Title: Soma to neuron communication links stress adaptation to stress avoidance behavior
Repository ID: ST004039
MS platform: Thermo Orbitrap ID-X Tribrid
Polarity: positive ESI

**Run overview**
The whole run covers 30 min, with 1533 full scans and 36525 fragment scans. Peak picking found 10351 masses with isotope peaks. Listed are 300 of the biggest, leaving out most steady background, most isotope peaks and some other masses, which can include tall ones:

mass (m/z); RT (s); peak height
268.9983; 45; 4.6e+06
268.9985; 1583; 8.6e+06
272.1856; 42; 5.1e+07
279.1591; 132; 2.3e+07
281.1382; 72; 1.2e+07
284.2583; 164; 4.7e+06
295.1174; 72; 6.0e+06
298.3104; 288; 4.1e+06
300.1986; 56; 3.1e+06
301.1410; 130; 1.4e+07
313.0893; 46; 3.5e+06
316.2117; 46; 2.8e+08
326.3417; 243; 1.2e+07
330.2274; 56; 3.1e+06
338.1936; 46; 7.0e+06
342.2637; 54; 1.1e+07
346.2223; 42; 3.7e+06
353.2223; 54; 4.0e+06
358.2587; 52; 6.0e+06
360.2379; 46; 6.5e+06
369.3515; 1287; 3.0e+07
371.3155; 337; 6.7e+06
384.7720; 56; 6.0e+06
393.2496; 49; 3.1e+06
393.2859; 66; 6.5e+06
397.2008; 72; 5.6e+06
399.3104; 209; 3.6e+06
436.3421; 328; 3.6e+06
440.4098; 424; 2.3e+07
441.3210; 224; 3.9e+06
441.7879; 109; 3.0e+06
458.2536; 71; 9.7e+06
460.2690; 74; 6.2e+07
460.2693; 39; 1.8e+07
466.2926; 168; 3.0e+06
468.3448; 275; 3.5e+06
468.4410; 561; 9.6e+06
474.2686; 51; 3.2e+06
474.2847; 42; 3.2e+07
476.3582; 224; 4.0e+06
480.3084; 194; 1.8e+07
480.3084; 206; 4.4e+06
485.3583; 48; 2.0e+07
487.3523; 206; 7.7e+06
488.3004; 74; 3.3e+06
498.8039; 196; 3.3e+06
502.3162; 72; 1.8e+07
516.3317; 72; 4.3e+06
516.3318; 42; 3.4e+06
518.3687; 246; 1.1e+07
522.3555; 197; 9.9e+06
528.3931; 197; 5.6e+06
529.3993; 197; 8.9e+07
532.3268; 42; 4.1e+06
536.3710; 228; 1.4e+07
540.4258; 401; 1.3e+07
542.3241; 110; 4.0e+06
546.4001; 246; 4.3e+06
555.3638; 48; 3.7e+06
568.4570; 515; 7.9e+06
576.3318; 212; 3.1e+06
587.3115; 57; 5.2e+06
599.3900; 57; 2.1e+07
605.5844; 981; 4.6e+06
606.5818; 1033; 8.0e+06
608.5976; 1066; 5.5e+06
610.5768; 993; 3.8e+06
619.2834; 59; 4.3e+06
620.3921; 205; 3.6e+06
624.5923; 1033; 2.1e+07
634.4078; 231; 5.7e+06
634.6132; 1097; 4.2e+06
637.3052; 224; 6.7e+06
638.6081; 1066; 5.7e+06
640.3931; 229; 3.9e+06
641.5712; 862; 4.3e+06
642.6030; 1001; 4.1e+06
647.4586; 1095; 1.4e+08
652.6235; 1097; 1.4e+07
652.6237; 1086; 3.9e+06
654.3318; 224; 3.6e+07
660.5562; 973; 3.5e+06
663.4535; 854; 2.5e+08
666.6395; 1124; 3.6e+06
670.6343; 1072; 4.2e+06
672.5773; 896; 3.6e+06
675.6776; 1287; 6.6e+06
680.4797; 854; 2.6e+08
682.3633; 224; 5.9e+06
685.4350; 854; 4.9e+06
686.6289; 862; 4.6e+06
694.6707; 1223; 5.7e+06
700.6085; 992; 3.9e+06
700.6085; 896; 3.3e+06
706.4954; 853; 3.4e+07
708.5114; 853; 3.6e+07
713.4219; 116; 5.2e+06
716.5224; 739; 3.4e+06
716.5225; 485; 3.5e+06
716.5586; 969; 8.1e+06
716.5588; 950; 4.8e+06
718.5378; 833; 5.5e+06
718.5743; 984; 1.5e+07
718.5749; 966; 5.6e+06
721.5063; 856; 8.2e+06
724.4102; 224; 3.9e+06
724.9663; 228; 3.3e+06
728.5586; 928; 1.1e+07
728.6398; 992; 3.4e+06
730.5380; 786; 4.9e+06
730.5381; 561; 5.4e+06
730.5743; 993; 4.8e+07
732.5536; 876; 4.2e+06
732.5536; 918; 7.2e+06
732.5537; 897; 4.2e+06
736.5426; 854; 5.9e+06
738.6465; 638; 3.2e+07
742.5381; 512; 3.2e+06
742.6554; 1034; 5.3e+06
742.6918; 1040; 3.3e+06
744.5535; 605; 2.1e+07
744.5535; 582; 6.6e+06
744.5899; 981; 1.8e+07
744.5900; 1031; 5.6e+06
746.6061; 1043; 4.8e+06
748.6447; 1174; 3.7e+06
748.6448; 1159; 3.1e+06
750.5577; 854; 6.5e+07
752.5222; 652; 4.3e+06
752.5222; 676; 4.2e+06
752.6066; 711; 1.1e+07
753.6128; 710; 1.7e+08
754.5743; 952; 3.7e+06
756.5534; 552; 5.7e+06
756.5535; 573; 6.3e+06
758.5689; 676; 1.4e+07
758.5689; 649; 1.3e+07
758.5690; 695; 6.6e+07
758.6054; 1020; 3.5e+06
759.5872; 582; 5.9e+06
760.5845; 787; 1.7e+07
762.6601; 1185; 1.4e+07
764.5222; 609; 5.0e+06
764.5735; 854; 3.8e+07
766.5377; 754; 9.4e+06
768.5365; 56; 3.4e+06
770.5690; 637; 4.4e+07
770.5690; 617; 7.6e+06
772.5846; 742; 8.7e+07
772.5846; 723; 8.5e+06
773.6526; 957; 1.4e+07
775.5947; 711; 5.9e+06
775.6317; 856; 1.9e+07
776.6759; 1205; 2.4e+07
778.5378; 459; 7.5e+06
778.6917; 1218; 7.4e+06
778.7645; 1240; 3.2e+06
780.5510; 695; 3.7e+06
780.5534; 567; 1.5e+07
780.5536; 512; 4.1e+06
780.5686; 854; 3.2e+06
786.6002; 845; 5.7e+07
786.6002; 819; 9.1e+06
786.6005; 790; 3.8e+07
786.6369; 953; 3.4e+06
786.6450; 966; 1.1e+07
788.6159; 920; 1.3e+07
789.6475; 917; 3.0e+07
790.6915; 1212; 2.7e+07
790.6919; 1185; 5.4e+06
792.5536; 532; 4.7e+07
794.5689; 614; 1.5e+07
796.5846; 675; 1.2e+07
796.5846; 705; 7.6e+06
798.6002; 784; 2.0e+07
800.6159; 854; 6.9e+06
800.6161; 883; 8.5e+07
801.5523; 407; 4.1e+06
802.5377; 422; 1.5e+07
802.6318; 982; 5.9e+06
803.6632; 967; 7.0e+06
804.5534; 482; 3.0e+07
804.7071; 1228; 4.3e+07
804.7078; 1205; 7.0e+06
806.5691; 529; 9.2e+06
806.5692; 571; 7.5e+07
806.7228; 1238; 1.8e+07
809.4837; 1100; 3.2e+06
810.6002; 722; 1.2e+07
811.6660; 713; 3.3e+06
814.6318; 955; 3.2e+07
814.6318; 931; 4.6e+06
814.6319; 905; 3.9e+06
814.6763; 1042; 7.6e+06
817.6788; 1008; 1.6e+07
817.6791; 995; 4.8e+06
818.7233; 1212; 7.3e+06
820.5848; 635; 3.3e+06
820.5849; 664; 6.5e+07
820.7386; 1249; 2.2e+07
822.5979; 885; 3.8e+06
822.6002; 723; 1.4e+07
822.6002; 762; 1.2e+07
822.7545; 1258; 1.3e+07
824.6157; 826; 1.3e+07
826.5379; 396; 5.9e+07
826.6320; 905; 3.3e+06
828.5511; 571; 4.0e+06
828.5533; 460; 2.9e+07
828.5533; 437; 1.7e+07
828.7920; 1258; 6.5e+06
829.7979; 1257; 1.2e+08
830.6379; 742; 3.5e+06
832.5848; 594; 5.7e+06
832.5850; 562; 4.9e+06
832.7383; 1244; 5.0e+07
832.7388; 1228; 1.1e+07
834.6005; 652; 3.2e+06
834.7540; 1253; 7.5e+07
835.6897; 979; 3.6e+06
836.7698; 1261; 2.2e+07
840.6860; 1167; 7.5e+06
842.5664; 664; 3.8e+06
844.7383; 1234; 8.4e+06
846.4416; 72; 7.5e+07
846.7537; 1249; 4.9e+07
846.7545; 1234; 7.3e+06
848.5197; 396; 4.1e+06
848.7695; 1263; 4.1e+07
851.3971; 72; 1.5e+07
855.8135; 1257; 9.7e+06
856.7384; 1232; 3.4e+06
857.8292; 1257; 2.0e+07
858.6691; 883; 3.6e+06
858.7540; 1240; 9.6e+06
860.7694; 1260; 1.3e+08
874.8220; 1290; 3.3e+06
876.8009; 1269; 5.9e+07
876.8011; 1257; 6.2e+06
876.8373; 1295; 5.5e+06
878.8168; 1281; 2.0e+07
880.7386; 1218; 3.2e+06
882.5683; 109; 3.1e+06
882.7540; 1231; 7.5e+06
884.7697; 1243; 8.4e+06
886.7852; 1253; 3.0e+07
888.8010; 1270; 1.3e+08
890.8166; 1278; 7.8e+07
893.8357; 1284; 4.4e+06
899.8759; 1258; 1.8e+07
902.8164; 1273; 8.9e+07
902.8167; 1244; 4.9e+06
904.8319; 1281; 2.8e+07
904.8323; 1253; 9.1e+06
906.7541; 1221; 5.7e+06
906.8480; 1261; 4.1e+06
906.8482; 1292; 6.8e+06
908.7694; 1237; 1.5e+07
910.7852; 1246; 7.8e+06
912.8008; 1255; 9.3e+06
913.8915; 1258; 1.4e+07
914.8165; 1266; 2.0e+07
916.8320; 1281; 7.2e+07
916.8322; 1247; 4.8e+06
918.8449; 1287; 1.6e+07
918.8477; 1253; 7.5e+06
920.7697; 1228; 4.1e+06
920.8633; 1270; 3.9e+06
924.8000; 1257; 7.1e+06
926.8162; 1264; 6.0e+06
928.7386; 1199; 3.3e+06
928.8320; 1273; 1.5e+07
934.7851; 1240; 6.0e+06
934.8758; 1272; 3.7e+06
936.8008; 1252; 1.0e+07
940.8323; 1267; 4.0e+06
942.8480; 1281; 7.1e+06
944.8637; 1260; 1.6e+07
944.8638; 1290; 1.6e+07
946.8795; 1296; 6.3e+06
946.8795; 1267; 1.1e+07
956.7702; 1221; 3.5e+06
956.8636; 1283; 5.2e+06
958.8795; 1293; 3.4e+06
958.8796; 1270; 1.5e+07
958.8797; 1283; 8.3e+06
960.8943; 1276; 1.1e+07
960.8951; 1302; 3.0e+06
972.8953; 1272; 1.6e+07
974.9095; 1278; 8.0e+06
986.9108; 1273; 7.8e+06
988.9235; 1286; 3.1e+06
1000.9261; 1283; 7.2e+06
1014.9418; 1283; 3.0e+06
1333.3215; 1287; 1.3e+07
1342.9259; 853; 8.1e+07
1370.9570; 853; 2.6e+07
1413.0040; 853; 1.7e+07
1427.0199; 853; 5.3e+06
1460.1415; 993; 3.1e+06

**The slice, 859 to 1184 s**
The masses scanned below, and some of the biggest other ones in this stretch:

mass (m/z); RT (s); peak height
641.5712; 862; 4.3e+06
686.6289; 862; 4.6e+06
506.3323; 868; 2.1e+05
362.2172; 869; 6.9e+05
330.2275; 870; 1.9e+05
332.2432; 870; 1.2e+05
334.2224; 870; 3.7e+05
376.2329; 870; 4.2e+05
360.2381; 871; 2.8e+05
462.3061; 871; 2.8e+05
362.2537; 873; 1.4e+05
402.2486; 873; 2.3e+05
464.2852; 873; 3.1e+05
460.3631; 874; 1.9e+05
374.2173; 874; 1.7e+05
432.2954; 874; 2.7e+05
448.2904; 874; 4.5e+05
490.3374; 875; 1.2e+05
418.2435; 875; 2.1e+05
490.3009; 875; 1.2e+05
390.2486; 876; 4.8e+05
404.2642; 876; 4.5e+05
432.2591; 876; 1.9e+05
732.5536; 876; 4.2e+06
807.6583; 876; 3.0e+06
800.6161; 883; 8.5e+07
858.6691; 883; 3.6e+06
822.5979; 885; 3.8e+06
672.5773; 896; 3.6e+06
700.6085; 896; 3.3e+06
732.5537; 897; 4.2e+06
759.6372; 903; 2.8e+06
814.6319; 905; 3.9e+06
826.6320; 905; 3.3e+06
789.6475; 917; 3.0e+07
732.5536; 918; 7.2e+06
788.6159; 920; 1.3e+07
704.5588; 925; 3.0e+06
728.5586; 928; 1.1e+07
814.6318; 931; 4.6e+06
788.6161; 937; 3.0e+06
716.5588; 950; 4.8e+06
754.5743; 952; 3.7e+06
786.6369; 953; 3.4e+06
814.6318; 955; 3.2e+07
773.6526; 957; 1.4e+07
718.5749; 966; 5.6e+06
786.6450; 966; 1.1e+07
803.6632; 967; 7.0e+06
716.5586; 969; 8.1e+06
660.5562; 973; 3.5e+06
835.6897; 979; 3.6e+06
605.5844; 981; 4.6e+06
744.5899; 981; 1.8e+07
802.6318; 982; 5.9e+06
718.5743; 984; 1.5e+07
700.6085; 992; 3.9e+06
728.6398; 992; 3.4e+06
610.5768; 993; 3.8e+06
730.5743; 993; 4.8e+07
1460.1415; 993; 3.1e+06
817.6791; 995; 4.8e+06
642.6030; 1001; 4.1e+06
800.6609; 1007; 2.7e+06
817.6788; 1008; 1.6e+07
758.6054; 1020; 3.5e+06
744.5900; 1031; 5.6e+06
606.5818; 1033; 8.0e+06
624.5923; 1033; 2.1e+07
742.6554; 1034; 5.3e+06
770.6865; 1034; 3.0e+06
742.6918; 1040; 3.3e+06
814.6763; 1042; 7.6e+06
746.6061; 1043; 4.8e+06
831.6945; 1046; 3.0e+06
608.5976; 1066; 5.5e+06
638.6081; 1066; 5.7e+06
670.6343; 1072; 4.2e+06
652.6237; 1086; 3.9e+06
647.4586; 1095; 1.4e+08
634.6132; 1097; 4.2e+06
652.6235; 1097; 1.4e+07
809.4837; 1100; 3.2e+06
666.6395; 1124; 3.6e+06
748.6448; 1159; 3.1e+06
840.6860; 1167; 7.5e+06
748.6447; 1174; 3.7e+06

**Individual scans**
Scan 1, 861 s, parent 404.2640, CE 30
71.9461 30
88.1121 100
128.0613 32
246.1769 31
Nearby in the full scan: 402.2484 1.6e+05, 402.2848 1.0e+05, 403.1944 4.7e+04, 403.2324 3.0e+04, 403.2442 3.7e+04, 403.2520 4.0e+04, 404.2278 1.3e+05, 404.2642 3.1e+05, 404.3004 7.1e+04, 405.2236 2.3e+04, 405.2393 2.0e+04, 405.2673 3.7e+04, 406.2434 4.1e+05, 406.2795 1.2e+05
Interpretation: Best ion formula, uncertain: C20H38NO7+. A better scan would help confirm this. Confidence 0.87.
Annotated peaks: 88.1121 C5H14N+ | 128.0613 C10H8+•

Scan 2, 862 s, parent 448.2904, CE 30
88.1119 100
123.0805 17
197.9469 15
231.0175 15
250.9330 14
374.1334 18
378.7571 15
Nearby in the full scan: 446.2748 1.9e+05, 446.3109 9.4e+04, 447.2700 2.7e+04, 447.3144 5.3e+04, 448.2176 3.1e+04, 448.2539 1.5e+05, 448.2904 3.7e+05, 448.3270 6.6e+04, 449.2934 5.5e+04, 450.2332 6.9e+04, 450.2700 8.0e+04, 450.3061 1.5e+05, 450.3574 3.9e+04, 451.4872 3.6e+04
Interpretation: By mass alone: 123.0805 C8H11O+, 88.1119 C5H14N+. Candidate ion formulas, none certain: C22H42NO8+ 0.29. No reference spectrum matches.

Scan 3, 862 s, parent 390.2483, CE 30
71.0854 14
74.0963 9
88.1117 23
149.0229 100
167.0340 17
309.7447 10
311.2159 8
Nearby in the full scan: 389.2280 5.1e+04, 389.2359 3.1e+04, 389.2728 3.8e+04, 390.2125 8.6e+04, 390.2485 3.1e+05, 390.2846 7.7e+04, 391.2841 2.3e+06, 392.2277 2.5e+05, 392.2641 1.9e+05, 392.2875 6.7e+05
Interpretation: By mass alone: 88.1117 C5H14N+, 74.0963 C4H12N+, 71.0854 C5H11+. Formula: undetermined. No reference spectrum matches.

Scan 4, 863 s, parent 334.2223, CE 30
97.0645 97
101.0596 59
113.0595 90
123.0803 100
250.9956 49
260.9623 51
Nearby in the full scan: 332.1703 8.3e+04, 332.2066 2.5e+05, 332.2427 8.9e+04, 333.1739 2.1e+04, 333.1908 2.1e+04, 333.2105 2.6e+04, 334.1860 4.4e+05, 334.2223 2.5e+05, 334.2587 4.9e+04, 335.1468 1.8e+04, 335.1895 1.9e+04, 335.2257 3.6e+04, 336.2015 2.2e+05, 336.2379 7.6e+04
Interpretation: Best ion formula, uncertain: C16H32NO6+. Confidence 0.77. The spectrum may be mixed.
Annotated peaks: 97.0645 C6H9O+ | 101.0596 C5H9O2+ | 113.0595 C6H9O2+ | 123.0803 C8H11O+
Chance of each structure for C16H28O6 [M+NH4]+: 11% CCCCOC1C(C2COC(C)(C)O2)OC2OC(C)(C)OC21 | 3% COC(=O)CCCCC1OC(CC(C)CC(=O)OC)OC1C | 86% something else

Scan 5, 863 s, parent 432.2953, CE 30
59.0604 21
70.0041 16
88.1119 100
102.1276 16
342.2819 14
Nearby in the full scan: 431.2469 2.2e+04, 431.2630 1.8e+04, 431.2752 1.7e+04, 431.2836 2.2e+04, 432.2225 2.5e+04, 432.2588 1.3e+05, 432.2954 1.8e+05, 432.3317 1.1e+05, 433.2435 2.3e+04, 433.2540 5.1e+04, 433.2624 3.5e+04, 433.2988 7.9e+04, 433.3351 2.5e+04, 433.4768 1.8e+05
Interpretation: Best ion formula, uncertain: C22H42NO7+. A better scan would help confirm this. Confidence 0.71. The spectrum may be mixed.
Annotated peaks: 88.1119 C5H14N+ | 102.1276 C6H16N+

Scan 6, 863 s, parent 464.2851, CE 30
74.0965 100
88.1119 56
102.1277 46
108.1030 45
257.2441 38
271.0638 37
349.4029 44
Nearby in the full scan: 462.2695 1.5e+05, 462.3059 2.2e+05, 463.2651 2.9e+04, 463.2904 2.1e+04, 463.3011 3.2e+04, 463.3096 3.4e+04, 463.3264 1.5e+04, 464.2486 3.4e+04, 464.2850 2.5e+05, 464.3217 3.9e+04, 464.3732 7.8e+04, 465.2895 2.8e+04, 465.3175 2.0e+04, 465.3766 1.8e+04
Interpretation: Best ion formula, uncertain: C22H42NO9+. This ion alone may not settle the call. Confidence 0.52.
Annotated peaks: 74.0965 C4H12N+ | 88.1119 C5H14N+ | 102.1277 C6H16N+

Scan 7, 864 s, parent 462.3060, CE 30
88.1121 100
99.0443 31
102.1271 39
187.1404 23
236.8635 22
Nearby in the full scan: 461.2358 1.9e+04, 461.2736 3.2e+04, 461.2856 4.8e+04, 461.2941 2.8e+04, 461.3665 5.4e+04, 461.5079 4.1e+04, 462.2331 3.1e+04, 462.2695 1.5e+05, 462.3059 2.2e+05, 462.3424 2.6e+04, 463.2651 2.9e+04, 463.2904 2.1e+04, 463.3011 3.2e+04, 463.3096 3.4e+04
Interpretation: By mass alone: 102.1271 C6H16N+, 99.0443 C5H7O2+, 88.1121 C5H14N+. Candidate ion formulas, none certain: C23H44NO8+ 0.83. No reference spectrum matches. The spectrum may be mixed.

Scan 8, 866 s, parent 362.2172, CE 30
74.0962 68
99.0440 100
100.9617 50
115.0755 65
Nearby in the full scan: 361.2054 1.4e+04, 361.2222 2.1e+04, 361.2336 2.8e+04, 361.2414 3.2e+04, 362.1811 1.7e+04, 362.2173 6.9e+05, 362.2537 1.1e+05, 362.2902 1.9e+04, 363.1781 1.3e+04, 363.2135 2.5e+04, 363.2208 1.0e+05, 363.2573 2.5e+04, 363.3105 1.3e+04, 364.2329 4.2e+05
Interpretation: Best ion formula, uncertain: C17H32NO7+. Confidence 0.88.
Annotated peaks: 99.0440 C5H7O2+ | 115.0755 C6H11O2+

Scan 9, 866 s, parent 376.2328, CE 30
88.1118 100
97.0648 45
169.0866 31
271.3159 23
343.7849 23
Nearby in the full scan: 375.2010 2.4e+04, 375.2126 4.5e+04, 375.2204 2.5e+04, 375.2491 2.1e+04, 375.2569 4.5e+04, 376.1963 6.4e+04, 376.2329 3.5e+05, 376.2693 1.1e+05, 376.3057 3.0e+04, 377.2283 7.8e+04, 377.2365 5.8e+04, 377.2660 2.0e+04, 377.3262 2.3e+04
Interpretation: Best ion formula, uncertain: C18H34NO7+. A better scan would help confirm this. Confidence 0.83.
Annotated peaks: 88.1118 C5H14N+ | 97.0648 C6H9O+ | 169.0866 C9H13O3+

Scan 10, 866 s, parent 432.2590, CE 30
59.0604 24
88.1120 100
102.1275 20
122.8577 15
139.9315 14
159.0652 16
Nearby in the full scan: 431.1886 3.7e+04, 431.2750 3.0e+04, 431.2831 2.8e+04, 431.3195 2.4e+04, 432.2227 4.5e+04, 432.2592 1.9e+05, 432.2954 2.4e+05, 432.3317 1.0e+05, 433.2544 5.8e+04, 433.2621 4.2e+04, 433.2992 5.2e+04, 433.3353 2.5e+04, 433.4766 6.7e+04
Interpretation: By mass alone: 159.0652 C7H11O4+, 102.1275 C6H16N+, 88.1120 C5H14N+, 59.0604 C2H7N2+. Formula: undetermined. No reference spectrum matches. The spectrum may be mixed.

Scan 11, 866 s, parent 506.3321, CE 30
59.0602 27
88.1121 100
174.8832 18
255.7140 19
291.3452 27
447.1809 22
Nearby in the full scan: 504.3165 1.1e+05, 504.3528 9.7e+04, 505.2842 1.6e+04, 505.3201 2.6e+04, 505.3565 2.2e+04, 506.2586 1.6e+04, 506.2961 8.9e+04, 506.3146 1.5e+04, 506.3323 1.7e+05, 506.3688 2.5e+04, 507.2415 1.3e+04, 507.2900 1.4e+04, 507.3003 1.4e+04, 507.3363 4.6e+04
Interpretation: By mass alone: 88.1121 C5H14N+, 59.0602 C2H7N2+. Formula: undetermined. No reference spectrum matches.

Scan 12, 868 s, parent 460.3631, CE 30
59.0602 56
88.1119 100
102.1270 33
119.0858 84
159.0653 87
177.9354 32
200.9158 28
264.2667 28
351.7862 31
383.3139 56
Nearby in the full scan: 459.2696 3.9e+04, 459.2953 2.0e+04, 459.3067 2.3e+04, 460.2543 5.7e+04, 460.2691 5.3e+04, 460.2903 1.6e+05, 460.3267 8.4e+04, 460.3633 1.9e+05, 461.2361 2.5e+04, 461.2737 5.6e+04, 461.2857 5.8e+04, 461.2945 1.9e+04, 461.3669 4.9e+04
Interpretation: Best ion formula, uncertain: C25H50NO6+. Confidence 0.80. The spectrum may be mixed.
Annotated peaks: 119.0858 C9H11+ | 159.0653 C7H11O4+ | 383.3139 C23H43O4+

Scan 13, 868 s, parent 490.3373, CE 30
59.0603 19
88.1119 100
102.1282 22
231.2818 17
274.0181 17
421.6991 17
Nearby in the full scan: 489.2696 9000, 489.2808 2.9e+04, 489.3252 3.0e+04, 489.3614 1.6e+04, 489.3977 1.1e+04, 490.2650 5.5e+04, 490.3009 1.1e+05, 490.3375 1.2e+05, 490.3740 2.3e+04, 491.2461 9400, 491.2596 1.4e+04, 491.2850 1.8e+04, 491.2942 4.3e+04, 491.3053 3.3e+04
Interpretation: By mass alone: 88.1119 C5H14N+, 59.0603 C2H7N2+. Formula: undetermined. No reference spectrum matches. The spectrum may be mixed.

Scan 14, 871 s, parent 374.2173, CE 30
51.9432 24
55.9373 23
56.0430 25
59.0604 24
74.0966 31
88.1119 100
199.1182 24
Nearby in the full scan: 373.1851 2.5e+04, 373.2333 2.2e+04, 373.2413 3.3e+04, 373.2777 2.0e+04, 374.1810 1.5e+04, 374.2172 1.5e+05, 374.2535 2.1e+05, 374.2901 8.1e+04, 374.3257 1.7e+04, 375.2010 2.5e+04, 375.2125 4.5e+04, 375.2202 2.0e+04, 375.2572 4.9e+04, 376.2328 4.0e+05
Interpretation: By mass alone: 88.1119 C5H14N+, 74.0966 C4H12N+, 59.0604 C2H7N2+. Formula: undetermined. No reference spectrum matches. The spectrum may be mixed.

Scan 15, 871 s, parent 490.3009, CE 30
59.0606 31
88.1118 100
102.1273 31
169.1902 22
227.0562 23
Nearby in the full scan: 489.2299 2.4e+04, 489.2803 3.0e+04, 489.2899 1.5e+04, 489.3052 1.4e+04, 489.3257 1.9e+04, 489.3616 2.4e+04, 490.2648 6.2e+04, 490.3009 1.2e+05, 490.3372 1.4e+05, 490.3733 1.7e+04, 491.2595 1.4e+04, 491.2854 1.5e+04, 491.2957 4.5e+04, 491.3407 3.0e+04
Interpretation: By mass alone: 102.1273 C6H16N+, 88.1118 C5H14N+, 59.0606 C2H7N2+. Formula: undetermined. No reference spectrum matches. The spectrum may be mixed.

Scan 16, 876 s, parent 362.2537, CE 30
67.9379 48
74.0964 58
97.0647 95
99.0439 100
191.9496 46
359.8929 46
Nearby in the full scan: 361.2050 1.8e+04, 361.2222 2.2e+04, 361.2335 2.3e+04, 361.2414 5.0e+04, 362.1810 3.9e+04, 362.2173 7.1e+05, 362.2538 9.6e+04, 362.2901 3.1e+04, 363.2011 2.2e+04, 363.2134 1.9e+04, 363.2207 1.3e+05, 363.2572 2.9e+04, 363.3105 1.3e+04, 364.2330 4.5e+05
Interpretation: Composition C18H36NO6+; not identified further. A better scan would help confirm this. Confidence 0.91. The spectrum may be mixed.
Annotated peaks: 74.0964 C4H12N+ | 97.0647 C6H9O+ | 99.0439 C5H7O2+

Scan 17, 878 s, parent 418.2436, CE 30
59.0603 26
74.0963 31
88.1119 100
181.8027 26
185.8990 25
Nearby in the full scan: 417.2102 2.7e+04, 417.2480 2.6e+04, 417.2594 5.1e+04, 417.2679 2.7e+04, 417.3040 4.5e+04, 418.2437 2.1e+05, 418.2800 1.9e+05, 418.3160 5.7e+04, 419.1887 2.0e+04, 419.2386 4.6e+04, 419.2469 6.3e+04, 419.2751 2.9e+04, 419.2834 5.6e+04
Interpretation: By mass alone: 88.1119 C5H14N+, 74.0963 C4H12N+, 59.0603 C2H7N2+. Formula: undetermined. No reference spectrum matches. The spectrum may be mixed.

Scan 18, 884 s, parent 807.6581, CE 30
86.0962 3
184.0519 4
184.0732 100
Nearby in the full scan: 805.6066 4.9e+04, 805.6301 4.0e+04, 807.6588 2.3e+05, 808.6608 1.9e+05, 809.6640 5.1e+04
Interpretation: Best ion formula, uncertain: C44H92N2O8P+. Confidence 0.66.
Annotated peaks: 184.0732 C5H15NO4P+

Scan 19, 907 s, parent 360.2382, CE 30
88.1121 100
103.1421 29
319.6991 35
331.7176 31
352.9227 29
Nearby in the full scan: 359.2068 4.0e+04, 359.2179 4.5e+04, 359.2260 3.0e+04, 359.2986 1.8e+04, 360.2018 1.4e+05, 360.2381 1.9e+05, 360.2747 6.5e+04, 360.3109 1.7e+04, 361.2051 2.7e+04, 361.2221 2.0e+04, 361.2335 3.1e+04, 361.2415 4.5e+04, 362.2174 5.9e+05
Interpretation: Best ion formula, uncertain: C18H34NO6+. This ion alone may not settle the call. Much of the strong signal is not assigned to this ion. The spectrum may be mixed.

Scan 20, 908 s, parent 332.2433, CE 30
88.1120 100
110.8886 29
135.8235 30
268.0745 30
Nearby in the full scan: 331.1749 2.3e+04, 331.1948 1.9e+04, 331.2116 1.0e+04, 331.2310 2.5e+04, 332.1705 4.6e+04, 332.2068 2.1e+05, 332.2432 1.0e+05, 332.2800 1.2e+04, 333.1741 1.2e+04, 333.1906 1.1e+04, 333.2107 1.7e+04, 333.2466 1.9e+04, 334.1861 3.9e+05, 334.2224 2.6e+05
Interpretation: Best ion formula, uncertain: C17H34NO5+. A better scan would help confirm this. Confidence 0.87. The spectrum may be mixed.
Annotated peaks: 88.1120 C5H14N+

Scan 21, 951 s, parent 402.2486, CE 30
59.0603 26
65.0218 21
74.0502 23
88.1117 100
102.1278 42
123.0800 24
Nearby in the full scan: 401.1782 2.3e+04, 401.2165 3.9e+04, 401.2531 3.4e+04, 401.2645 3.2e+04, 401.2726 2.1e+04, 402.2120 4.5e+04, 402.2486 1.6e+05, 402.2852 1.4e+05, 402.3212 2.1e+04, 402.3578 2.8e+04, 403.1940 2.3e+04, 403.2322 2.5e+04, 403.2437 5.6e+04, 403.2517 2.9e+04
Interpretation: Best ion formula, uncertain: C20H36NO7+. This ion alone may not settle the call. Confidence 0.65. The spectrum may be mixed.
Annotated peaks: 88.1117 C5H14N+ | 102.1278 C6H16N+ | 123.0800 C8H11O+

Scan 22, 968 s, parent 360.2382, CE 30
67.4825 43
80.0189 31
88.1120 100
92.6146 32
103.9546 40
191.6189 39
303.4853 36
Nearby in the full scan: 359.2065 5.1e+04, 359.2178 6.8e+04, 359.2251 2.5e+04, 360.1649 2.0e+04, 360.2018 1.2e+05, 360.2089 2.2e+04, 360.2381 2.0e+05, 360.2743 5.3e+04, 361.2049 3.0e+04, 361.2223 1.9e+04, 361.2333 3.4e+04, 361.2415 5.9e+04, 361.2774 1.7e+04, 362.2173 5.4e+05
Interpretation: Best ion formula, uncertain: C18H34NO6+. A better scan would help confirm this. Much of the strong signal is not assigned to this ion. The spectrum may be mixed.

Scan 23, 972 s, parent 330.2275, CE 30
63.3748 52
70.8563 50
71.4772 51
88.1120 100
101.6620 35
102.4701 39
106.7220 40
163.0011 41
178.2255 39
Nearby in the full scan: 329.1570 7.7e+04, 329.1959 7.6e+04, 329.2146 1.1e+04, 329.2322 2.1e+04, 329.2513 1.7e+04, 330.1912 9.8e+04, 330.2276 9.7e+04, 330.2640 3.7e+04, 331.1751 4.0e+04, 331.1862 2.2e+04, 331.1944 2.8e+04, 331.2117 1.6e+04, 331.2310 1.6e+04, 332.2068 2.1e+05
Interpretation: Best ion formula, uncertain: C17H32NO5+. Much of the strong signal is not assigned to this ion. The spectrum may be mixed.

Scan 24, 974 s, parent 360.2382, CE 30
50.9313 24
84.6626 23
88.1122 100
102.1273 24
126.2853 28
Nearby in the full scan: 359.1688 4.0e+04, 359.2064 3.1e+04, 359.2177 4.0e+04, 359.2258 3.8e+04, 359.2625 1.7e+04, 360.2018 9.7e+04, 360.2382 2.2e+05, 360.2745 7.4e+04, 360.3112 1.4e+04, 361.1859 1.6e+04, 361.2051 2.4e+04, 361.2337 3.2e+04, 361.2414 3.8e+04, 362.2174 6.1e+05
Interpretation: Best ion formula, uncertain: C18H34NO6+. A better scan would help confirm this. Confidence 0.88.
Annotated peaks: 88.1122 C5H14N+ | 102.1273 C6H16N+

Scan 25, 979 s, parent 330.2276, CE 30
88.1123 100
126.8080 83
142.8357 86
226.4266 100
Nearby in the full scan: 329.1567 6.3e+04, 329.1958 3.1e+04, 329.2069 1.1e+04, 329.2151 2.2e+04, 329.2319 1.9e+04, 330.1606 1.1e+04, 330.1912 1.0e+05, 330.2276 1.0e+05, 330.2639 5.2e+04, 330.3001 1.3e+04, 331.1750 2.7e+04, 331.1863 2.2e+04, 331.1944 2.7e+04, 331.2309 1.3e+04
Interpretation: Best ion formula, uncertain: C17H32NO5+. A better scan would help confirm this. Much of the strong signal is not assigned to this ion. The spectrum may be mixed.

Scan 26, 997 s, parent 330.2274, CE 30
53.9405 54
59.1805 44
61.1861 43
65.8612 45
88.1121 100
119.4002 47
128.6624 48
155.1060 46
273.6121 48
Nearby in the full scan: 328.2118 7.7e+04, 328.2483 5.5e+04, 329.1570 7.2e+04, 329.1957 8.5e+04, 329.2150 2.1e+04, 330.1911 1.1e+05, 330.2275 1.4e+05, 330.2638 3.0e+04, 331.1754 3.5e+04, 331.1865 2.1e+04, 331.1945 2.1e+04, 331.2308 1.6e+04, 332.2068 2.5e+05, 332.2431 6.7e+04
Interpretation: Best ion formula, uncertain: C17H32NO5+. Much of the strong signal is not assigned to this ion.

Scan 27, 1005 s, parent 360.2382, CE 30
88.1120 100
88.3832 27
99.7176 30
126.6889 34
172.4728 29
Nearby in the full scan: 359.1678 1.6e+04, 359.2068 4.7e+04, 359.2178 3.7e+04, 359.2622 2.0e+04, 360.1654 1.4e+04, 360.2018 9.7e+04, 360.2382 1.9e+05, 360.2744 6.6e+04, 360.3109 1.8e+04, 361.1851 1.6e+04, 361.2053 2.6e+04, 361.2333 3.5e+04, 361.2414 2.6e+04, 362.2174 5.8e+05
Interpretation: Best ion formula, uncertain: C18H34NO6+. A better scan would help confirm this. Much of the strong signal is not assigned to this ion. The spectrum may be mixed.

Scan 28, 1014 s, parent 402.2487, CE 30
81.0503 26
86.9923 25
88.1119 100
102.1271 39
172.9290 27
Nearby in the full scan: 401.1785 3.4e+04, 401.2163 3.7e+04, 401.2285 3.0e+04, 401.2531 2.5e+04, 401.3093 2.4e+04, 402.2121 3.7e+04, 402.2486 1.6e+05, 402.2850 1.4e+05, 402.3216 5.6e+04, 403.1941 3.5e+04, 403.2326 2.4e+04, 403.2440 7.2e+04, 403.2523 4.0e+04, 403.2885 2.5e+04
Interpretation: Best ion formula, uncertain: C20H36NO7+. This ion alone may not settle the call. Confidence 0.71. The spectrum may be mixed.
Annotated peaks: 88.1119 C5H14N+ | 102.1271 C6H16N+

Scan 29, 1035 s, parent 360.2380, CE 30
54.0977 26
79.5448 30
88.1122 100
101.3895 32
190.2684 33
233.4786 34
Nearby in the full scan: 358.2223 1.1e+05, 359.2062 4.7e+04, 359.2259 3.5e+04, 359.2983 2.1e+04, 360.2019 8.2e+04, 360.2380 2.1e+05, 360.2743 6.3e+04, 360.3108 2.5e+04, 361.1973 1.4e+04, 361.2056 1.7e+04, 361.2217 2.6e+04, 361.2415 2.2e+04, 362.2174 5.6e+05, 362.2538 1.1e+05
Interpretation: Best ion formula, uncertain: C18H34NO6+. This ion alone may not settle the call. Much of the strong signal is not assigned to this ion.

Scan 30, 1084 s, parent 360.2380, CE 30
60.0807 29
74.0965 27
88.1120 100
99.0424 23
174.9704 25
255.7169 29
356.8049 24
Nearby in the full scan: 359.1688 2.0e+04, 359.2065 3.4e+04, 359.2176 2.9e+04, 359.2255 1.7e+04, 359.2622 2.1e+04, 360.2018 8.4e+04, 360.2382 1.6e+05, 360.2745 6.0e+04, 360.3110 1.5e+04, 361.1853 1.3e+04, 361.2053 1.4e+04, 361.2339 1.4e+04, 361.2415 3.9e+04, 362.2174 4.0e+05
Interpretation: Best ion formula, uncertain: C18H34NO6+. Confidence 0.57. The spectrum may be mixed.
Annotated peaks: 60.0807 C3H10N+ | 74.0965 C4H12N+ | 88.1120 C5H14N+

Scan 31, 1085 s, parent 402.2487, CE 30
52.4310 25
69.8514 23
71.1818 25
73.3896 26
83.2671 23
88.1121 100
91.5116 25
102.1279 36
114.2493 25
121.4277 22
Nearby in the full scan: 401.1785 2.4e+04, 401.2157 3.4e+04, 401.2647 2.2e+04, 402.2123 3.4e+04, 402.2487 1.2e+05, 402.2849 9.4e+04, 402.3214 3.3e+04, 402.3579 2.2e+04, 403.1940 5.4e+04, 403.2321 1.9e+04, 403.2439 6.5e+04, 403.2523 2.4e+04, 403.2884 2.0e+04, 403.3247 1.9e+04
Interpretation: Best ion formula, uncertain: C20H36NO7+. This ion alone may not settle the call. Much of the strong signal is not assigned to this ion. The spectrum may be mixed.

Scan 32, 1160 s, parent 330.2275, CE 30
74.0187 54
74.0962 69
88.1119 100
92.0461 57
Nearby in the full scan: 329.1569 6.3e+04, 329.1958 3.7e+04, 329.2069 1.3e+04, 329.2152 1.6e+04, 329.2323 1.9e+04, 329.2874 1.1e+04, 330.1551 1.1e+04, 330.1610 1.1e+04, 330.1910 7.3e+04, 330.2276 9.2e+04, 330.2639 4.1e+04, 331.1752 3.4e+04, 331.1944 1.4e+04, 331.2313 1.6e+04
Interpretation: Composition C17H32NO5+; not identified further. Confidence 0.93.
Annotated peaks: 74.0962 C4H12N+ | 88.1119 C5H14N+

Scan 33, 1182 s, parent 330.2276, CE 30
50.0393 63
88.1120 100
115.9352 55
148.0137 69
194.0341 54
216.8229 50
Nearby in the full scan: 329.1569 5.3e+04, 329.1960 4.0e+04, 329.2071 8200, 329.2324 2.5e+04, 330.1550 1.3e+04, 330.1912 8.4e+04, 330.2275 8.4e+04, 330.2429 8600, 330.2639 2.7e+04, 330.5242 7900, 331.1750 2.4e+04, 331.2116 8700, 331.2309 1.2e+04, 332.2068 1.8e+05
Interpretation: Best ion formula, uncertain: C17H32NO5+. Much of the strong signal is not assigned to this ion. The spectrum may be mixed.

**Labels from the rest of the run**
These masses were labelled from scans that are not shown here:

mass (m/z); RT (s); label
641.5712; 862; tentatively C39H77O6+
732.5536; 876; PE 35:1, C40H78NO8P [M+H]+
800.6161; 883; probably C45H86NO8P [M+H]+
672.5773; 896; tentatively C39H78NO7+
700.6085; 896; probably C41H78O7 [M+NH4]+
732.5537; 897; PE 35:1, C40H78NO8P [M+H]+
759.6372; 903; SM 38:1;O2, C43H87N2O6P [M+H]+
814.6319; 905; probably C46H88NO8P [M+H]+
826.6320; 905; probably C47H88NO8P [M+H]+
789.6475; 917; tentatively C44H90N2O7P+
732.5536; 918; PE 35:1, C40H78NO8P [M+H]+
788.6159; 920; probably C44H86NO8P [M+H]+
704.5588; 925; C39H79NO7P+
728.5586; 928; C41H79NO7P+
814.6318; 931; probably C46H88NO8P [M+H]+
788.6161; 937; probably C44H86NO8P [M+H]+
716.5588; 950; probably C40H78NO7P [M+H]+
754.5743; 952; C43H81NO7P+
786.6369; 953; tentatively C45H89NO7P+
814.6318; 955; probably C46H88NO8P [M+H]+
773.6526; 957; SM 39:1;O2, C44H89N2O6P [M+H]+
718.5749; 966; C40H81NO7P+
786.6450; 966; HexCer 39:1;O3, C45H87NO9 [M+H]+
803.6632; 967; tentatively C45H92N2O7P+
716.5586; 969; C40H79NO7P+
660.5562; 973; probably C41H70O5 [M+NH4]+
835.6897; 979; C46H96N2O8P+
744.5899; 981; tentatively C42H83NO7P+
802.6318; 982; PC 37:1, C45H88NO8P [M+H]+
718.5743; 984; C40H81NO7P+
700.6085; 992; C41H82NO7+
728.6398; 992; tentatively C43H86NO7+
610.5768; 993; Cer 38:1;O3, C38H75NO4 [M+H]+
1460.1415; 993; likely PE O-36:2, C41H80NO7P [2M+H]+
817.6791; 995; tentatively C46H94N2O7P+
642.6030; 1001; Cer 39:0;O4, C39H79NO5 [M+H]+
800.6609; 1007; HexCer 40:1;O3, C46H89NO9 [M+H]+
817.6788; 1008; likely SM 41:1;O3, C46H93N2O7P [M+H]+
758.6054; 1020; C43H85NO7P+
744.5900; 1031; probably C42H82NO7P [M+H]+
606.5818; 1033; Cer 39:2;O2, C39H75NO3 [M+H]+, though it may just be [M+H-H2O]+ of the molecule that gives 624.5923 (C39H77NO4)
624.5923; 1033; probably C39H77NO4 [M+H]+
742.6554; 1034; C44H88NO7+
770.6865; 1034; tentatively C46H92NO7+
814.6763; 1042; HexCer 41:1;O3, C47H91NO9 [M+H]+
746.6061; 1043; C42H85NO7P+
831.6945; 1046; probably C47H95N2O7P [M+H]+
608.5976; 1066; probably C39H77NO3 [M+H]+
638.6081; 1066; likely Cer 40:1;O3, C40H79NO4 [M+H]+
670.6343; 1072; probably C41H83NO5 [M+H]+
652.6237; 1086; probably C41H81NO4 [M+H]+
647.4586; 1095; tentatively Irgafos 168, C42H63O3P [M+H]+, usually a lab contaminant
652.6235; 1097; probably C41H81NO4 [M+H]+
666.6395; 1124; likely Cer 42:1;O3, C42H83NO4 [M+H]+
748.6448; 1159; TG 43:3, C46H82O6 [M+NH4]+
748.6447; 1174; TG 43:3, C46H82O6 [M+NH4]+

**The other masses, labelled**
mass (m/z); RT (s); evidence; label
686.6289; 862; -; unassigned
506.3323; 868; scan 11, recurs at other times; unassigned (perhaps background, or a peak's tail)
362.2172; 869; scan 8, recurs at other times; tentatively C17H32NO7+ (perhaps background, or a peak's tail)
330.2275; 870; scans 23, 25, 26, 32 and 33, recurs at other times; tentatively C17H32NO5+ (the spectrum may be mixed) (perhaps background, or a peak's tail)
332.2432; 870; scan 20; tentatively C17H34NO5+ (the spectrum may be mixed)
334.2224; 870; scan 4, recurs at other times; tentatively C16H32NO6+ (the spectrum may be mixed) (perhaps background, or a peak's tail)
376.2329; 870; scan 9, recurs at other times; tentatively C18H34NO7+ (perhaps background, or a peak's tail)
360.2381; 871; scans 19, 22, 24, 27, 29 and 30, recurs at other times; tentatively C18H34NO6+ (the spectrum may be mixed) (perhaps background, or a peak's tail)
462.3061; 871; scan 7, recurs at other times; unassigned (perhaps background, or a peak's tail)
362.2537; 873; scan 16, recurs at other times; probably C18H36NO6+ (the spectrum may be mixed) (perhaps background, or a peak's tail)
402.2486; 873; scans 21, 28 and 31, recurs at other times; tentatively C20H36NO7+ (the spectrum may be mixed) (perhaps background, or a peak's tail)
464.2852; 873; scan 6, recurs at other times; tentatively C22H42NO9+ (perhaps background, or a peak's tail)
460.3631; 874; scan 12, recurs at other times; tentatively C25H50NO6+ (the spectrum may be mixed) (perhaps background, or a peak's tail)
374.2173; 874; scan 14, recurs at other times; unassigned (perhaps background, or a peak's tail)
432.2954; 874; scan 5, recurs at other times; tentatively C22H42NO7+ (the spectrum may be mixed) (perhaps background, or a peak's tail)
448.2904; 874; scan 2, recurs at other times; unassigned (perhaps background, or a peak's tail)
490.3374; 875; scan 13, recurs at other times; unassigned (perhaps background, or a peak's tail)
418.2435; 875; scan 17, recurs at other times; unassigned (perhaps background, or a peak's tail)
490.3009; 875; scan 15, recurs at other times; unassigned (perhaps background, or a peak's tail)
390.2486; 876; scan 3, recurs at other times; unassigned (perhaps background, or a peak's tail)
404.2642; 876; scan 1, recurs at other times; tentatively C20H38NO7+ (perhaps background, or a peak's tail)
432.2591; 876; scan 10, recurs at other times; unassigned (perhaps background, or a peak's tail)
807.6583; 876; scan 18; tentatively C44H92N2O8P+
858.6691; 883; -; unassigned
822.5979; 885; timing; probably [M+Na]+ of the molecule that gives 800.6161 (C45H86NO8P)
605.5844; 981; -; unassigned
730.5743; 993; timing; probably [M+H]+ of the molecule that gives 1460.1415 (likely PE O-36:2)
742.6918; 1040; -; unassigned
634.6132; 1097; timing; probably [M+H-H2O]+ of the molecule that gives 652.6235 (C41H81NO4)
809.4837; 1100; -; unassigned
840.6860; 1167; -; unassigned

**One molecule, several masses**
- At 883 s, 2 masses probably come from one molecule, C45H86NO8P: 800.6161 [M+H]+ and 822.5979 [M+Na]+.
- At 993 s, 2 masses probably come from one molecule, likely PE O-36:2 (C41H80NO7P): 1460.1415 [2M+H]+ and 730.5743 [M+H]+.
- At 1097 s, 2 masses probably come from one molecule, C41H81NO4: 652.6235 [M+H]+ and 634.6132 [M+H-H2O]+.